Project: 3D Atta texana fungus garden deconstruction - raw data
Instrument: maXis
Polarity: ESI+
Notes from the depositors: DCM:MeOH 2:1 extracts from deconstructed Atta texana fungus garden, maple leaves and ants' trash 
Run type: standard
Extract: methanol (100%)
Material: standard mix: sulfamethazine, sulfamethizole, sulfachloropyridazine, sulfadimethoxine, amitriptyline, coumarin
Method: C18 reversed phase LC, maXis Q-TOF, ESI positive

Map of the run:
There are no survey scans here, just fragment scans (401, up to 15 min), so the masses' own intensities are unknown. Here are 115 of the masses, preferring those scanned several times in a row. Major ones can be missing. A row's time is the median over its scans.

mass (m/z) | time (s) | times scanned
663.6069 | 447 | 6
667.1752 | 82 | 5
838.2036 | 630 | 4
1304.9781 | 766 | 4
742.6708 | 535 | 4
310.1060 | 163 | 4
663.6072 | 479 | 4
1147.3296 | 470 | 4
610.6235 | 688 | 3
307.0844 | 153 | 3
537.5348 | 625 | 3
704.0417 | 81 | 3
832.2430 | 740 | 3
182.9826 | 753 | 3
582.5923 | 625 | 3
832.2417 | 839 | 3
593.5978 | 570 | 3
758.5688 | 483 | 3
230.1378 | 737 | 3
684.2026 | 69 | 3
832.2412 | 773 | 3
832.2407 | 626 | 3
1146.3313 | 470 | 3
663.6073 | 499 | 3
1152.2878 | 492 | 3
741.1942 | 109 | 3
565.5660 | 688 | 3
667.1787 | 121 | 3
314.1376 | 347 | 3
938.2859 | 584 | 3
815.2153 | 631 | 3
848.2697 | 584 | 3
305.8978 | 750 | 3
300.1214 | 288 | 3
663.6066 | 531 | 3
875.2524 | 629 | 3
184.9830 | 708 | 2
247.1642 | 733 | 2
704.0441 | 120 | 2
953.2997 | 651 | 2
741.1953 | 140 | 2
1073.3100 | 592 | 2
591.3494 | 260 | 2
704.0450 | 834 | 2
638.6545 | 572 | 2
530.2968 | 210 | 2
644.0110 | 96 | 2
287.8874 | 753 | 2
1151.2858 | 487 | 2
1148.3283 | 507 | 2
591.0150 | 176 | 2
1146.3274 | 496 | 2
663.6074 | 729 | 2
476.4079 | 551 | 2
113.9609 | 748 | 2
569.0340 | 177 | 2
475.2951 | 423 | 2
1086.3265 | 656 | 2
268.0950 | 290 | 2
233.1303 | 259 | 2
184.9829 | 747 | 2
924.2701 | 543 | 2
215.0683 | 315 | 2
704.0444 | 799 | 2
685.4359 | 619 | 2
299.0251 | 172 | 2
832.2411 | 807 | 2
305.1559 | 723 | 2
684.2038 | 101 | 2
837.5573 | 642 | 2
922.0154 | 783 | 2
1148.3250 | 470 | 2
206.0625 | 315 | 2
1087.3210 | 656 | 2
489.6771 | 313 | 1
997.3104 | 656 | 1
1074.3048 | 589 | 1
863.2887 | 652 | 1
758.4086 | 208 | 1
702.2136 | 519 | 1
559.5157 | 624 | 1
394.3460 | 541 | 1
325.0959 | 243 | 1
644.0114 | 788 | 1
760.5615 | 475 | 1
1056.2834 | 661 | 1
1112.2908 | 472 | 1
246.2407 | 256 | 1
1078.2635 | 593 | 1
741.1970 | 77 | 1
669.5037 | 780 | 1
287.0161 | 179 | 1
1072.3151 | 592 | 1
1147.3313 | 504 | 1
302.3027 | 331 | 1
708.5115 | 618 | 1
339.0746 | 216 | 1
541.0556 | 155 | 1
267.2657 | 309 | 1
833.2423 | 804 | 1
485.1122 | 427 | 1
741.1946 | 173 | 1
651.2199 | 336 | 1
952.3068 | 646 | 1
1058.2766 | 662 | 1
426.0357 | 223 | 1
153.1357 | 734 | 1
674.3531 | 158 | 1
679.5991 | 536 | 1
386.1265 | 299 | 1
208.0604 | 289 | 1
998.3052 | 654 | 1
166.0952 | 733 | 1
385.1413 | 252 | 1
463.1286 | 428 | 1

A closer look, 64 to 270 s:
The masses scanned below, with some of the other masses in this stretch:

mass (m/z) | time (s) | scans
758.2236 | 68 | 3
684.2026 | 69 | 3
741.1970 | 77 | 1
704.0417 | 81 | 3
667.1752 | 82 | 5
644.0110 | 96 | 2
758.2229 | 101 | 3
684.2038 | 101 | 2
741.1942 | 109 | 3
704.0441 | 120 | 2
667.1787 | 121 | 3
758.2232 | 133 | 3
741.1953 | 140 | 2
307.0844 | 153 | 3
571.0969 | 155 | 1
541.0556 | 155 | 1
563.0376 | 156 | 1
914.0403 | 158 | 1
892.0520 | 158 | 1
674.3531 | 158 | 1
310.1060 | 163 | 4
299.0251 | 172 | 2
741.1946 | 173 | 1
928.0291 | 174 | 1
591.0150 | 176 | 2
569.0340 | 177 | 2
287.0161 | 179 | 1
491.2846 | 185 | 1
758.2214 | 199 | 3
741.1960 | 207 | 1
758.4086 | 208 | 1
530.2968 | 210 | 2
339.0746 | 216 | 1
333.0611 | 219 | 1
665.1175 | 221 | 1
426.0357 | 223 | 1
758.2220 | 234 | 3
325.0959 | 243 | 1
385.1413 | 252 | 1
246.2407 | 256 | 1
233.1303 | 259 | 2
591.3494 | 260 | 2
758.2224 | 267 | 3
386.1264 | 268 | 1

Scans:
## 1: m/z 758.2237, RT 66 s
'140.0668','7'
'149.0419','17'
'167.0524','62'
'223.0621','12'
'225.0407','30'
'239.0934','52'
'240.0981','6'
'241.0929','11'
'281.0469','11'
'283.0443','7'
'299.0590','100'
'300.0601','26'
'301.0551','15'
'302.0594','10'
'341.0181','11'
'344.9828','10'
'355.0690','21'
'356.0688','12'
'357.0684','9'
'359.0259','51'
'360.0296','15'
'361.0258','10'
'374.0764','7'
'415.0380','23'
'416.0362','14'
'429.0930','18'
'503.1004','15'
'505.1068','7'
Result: Likely siloxane background ion. (p = 0.95)

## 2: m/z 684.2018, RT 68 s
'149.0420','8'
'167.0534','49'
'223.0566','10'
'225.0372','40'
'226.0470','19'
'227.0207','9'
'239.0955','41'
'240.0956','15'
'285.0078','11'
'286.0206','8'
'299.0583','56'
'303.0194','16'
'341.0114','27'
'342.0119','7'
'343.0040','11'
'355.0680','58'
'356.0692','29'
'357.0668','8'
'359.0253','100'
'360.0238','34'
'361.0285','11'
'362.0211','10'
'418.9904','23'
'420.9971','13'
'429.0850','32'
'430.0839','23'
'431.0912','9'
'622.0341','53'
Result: Likely siloxane background ion. (p = 0.95)

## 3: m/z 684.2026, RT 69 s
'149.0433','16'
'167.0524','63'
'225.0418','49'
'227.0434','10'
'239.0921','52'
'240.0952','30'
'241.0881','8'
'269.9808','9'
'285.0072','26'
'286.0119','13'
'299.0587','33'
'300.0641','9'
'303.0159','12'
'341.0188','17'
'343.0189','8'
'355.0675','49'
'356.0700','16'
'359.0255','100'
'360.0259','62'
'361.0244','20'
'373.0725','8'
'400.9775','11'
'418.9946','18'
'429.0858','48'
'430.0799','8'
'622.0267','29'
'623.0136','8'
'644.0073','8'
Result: Likely siloxane background ion. (p = 0.95)

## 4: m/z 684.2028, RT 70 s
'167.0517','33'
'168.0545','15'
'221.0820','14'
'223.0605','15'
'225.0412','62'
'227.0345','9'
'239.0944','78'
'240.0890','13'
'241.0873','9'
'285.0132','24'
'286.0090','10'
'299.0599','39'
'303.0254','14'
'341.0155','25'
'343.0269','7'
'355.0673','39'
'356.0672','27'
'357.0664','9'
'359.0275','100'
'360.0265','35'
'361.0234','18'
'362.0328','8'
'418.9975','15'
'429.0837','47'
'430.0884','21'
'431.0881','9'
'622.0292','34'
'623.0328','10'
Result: Likely siloxane background ion. (p = 0.95)

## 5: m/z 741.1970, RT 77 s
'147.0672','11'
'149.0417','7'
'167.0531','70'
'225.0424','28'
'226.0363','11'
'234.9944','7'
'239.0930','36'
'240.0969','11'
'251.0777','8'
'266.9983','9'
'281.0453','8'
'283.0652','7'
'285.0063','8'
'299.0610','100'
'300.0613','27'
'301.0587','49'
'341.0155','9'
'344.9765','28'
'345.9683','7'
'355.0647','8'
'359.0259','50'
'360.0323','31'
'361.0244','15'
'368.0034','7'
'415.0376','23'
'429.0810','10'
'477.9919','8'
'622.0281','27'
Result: Likely siloxane background ion. This scan alone may not settle the call. (p = 0.93)

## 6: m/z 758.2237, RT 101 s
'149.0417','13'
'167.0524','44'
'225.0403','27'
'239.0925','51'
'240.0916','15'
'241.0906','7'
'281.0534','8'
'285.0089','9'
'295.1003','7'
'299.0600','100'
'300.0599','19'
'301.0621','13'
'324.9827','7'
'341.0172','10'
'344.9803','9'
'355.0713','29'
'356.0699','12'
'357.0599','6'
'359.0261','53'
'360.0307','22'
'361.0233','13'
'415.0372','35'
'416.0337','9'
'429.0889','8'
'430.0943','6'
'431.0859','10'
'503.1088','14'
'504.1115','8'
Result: Likely siloxane background ion. (p = 0.95)

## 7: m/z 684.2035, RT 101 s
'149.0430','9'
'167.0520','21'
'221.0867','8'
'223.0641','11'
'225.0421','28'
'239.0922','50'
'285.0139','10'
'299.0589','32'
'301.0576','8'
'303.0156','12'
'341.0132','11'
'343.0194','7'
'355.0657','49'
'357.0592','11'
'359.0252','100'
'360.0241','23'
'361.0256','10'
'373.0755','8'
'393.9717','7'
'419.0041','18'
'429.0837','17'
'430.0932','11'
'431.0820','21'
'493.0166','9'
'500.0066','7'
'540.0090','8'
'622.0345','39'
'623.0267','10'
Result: Likely siloxane background ion. (p = 0.95)

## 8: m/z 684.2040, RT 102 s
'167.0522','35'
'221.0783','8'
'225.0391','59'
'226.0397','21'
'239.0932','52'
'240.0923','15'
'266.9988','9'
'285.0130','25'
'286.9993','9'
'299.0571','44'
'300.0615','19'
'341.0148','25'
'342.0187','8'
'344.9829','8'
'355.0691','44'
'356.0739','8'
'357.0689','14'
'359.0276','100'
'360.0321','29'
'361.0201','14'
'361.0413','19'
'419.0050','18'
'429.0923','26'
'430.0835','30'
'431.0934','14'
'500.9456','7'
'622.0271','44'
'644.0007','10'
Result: Likely siloxane background ion. (p = 0.95)

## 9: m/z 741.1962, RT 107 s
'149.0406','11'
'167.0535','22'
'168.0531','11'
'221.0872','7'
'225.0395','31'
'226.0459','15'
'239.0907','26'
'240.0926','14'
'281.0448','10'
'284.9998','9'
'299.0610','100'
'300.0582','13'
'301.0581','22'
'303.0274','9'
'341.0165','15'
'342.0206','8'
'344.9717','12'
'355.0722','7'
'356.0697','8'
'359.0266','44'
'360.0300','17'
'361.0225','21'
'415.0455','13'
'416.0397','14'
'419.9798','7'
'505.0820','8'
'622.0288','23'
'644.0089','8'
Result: Likely siloxane background ion. This scan alone may not settle the call. (p = 0.93)

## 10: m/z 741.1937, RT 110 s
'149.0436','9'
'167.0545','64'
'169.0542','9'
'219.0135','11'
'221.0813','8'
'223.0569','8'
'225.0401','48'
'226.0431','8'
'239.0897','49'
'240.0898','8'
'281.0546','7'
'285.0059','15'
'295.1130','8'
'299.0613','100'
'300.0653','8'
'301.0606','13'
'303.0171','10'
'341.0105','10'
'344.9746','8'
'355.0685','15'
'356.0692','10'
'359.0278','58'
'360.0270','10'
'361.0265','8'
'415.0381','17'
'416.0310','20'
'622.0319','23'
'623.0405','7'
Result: Likely siloxane background ion. (p = 0.95)

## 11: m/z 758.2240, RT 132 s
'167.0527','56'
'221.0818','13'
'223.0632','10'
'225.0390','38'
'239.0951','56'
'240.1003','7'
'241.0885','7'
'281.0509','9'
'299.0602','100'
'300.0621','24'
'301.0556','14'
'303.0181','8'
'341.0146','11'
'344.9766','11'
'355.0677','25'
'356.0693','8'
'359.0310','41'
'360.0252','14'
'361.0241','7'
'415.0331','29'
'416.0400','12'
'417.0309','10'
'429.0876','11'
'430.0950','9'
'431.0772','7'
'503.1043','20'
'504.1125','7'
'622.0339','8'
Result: Likely siloxane background ion. (p = 0.95)

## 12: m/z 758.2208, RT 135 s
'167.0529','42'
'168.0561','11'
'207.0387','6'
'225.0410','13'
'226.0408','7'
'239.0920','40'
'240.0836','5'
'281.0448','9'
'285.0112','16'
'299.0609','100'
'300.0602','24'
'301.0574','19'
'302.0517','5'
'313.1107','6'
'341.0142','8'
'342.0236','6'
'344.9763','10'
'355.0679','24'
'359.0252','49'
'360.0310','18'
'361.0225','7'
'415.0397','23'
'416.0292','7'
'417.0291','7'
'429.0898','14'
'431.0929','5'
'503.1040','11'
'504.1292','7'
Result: Likely siloxane background ion. (p = 0.95)

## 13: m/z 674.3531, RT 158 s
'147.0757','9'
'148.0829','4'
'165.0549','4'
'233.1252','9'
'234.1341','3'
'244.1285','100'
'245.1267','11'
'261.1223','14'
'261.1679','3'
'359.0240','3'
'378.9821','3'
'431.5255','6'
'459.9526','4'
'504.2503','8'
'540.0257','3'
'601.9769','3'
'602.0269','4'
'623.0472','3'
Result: Likely formula C32H47N7O9 ([M+H]+, ion C32H48N7O9+). This scan alone may not settle the call. (p = 0.75).
Candidates for C32H47N7O9 [M+H]+, with the chance of each:
CC(N)C(=O)NC(C(=O)N1CCCC1C(=O)NC(Cc1ccc(O)cc1)C(=O)N1CCCC1C(=O)NC(CCC(N)=O)C(=O)O)C(C)C: 0.25
not listed: 0.75
Annotated peaks:
m/z 261.1223 C14H17N2O3+
m/z 244.1285 C10H18N3O4+
m/z 233.1252 C8H17N4O4+
m/z 147.0757 C5H11N2O3+

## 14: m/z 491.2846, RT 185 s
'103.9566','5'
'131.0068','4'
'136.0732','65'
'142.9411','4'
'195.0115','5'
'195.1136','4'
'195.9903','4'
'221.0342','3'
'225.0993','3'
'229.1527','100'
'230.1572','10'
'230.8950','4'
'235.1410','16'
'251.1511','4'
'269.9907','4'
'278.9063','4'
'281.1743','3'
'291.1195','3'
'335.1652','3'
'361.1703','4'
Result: Best ion formula, uncertain: C25H39N4O6+. This scan alone may not settle the call.

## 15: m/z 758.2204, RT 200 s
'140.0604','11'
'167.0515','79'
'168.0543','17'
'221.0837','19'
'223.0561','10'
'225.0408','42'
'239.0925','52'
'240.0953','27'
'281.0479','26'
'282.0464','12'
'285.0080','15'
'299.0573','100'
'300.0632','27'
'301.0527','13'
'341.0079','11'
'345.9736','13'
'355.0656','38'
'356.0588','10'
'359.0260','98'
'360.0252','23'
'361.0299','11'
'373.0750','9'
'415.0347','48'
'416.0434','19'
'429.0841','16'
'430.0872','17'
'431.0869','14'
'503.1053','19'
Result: Likely siloxane background ion. (p = 0.95)

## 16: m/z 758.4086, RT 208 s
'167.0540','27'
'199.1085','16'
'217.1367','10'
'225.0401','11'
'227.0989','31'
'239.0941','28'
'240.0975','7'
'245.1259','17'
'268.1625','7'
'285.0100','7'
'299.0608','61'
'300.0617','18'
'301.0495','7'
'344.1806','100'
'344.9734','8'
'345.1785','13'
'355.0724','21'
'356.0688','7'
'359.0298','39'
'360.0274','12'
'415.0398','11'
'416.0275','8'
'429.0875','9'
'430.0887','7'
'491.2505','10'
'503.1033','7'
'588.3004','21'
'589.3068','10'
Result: Best ion formula, uncertain: C37H56N7O10+. (p = 0.72).
Annotated peaks:
m/z 491.2505 C24H35N4O7+
m/z 430.0887 C19H16N3O9+
m/z 344.1806 C15H26N3O6+
m/z 285.0100 C8H5N4O8+
m/z 239.0941 C15H13NO2+•
m/z 227.0989 C5H15N4O6+
m/z 199.1085 C9H15N2O3+
m/z 167.0540 C5H11O6+

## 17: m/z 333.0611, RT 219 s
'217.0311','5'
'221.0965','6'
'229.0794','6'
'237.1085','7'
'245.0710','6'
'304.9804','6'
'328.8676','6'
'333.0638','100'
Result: The ion is C12H14N4NaO4S+. Another ion of the same compound would help confirm this.

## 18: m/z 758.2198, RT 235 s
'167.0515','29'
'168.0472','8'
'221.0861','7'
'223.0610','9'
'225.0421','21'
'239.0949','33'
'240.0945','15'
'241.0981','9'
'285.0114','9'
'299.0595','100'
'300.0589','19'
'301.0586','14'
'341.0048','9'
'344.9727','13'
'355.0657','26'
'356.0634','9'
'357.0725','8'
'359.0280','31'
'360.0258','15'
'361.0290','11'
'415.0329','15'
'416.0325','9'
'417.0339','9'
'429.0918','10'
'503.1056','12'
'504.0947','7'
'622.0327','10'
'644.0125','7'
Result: Likely siloxane background ion. (p = 0.95)

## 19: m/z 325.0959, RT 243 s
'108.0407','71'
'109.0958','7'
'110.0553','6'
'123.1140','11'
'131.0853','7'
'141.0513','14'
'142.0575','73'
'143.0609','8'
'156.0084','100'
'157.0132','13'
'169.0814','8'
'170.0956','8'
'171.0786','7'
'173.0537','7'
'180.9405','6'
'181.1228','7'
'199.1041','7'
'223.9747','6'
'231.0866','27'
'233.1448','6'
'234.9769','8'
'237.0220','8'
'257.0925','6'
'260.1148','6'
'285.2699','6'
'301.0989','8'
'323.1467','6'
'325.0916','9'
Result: Likely formula C13H16N4O4S ([M+H]+, ion C13H17N4O4S+). (p = 0.90).
Candidates for C13H16N4O4S [M+H]+, with the chance of each:
CCOCn1ccc(NS(=O)(=O)c2ccc(N)cc2)nc1=O: 0.10
not listed: 0.90
Annotated peaks:
m/z 231.0866 C11H11N4O2+ (loss of C2H6O2S)
m/z 181.1228 C11H17O2+
m/z 170.0956 C12H12N+
m/z 131.0853 C10H11+

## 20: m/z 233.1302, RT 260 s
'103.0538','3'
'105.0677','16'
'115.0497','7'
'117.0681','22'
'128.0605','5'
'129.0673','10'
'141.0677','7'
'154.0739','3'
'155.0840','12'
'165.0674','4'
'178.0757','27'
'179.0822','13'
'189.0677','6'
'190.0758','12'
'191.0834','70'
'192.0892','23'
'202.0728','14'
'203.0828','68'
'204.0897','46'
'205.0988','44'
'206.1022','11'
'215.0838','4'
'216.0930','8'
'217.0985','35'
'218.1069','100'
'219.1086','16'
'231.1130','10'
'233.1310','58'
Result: Tentative formulas, best first: C16H18Na+, score 0.11. Neutral losses: C2H4 to 205.0988, C3H6 to 191.0834, C6H6 to 155.0840. Small ions: 115.0497 C4H7N2O2+.

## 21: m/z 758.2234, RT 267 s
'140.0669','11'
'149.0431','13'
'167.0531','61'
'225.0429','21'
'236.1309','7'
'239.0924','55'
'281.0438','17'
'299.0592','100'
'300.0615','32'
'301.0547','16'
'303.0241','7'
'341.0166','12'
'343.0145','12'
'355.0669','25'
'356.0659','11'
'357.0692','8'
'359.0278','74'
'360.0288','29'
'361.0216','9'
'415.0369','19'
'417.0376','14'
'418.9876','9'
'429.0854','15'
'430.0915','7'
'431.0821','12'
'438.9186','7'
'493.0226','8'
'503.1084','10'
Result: Likely siloxane background ion. (p = 0.95)

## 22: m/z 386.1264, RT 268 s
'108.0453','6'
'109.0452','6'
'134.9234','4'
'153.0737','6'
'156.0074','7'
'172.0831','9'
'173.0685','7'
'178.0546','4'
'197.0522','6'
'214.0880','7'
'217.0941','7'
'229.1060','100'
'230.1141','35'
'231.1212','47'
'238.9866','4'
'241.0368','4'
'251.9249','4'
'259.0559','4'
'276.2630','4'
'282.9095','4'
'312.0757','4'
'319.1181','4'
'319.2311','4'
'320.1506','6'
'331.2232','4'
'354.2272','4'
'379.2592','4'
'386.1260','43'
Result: Best ion formula, uncertain: C18H20N5O3S+. This scan alone may not settle the call.

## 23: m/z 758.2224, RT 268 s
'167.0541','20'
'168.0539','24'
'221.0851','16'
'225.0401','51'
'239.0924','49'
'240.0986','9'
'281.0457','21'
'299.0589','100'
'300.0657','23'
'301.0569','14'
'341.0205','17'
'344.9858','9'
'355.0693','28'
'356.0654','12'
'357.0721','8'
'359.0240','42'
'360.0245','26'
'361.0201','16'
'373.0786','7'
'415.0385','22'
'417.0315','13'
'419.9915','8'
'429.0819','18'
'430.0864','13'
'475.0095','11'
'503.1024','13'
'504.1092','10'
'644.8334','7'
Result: Likely siloxane background ion. (p = 0.95)

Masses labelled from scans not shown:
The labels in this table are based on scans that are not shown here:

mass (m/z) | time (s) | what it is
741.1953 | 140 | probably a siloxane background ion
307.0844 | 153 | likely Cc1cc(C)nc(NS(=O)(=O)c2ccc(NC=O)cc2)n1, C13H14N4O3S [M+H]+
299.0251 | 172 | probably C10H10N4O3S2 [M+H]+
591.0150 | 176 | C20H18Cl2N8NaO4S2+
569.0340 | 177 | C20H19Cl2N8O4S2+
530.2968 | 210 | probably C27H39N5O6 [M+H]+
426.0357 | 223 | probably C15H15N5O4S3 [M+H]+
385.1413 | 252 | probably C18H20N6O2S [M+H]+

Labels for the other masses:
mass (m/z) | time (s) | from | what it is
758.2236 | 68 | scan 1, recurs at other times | probably a siloxane background ion (perhaps background, or a peak's tail)
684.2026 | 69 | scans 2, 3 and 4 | probably a siloxane background ion
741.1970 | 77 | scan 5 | probably a siloxane background ion
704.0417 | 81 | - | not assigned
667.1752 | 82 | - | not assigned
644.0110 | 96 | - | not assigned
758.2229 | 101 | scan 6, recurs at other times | probably a siloxane background ion (perhaps background, or a peak's tail)
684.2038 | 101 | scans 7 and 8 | probably a siloxane background ion
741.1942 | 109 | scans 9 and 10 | probably a siloxane background ion
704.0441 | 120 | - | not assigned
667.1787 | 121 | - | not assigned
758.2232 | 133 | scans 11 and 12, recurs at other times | probably a siloxane background ion (perhaps background, or a peak's tail)
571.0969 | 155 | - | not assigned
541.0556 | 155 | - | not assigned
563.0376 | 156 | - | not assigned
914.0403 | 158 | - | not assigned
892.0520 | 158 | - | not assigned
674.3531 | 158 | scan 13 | probably C32H47N7O9 [M+H]+
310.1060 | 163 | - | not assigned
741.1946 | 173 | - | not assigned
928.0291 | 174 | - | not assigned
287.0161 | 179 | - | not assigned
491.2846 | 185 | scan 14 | tentatively C25H39N4O6+
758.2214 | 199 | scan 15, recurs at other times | probably a siloxane background ion (perhaps background, or a peak's tail)
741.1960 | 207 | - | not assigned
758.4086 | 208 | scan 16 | tentatively C37H56N7O10+
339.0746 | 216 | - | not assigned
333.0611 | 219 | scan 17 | probably C12H14N4NaO4S+
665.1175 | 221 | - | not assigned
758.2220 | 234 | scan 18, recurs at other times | probably a siloxane background ion (perhaps background, or a peak's tail)
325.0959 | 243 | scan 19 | probably C13H16N4O4S [M+H]+
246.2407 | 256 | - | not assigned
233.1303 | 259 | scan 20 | not assigned
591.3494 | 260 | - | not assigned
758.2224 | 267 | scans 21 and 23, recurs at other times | probably a siloxane background ion (perhaps background, or a peak's tail)
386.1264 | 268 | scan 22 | tentatively C18H20N5O3S+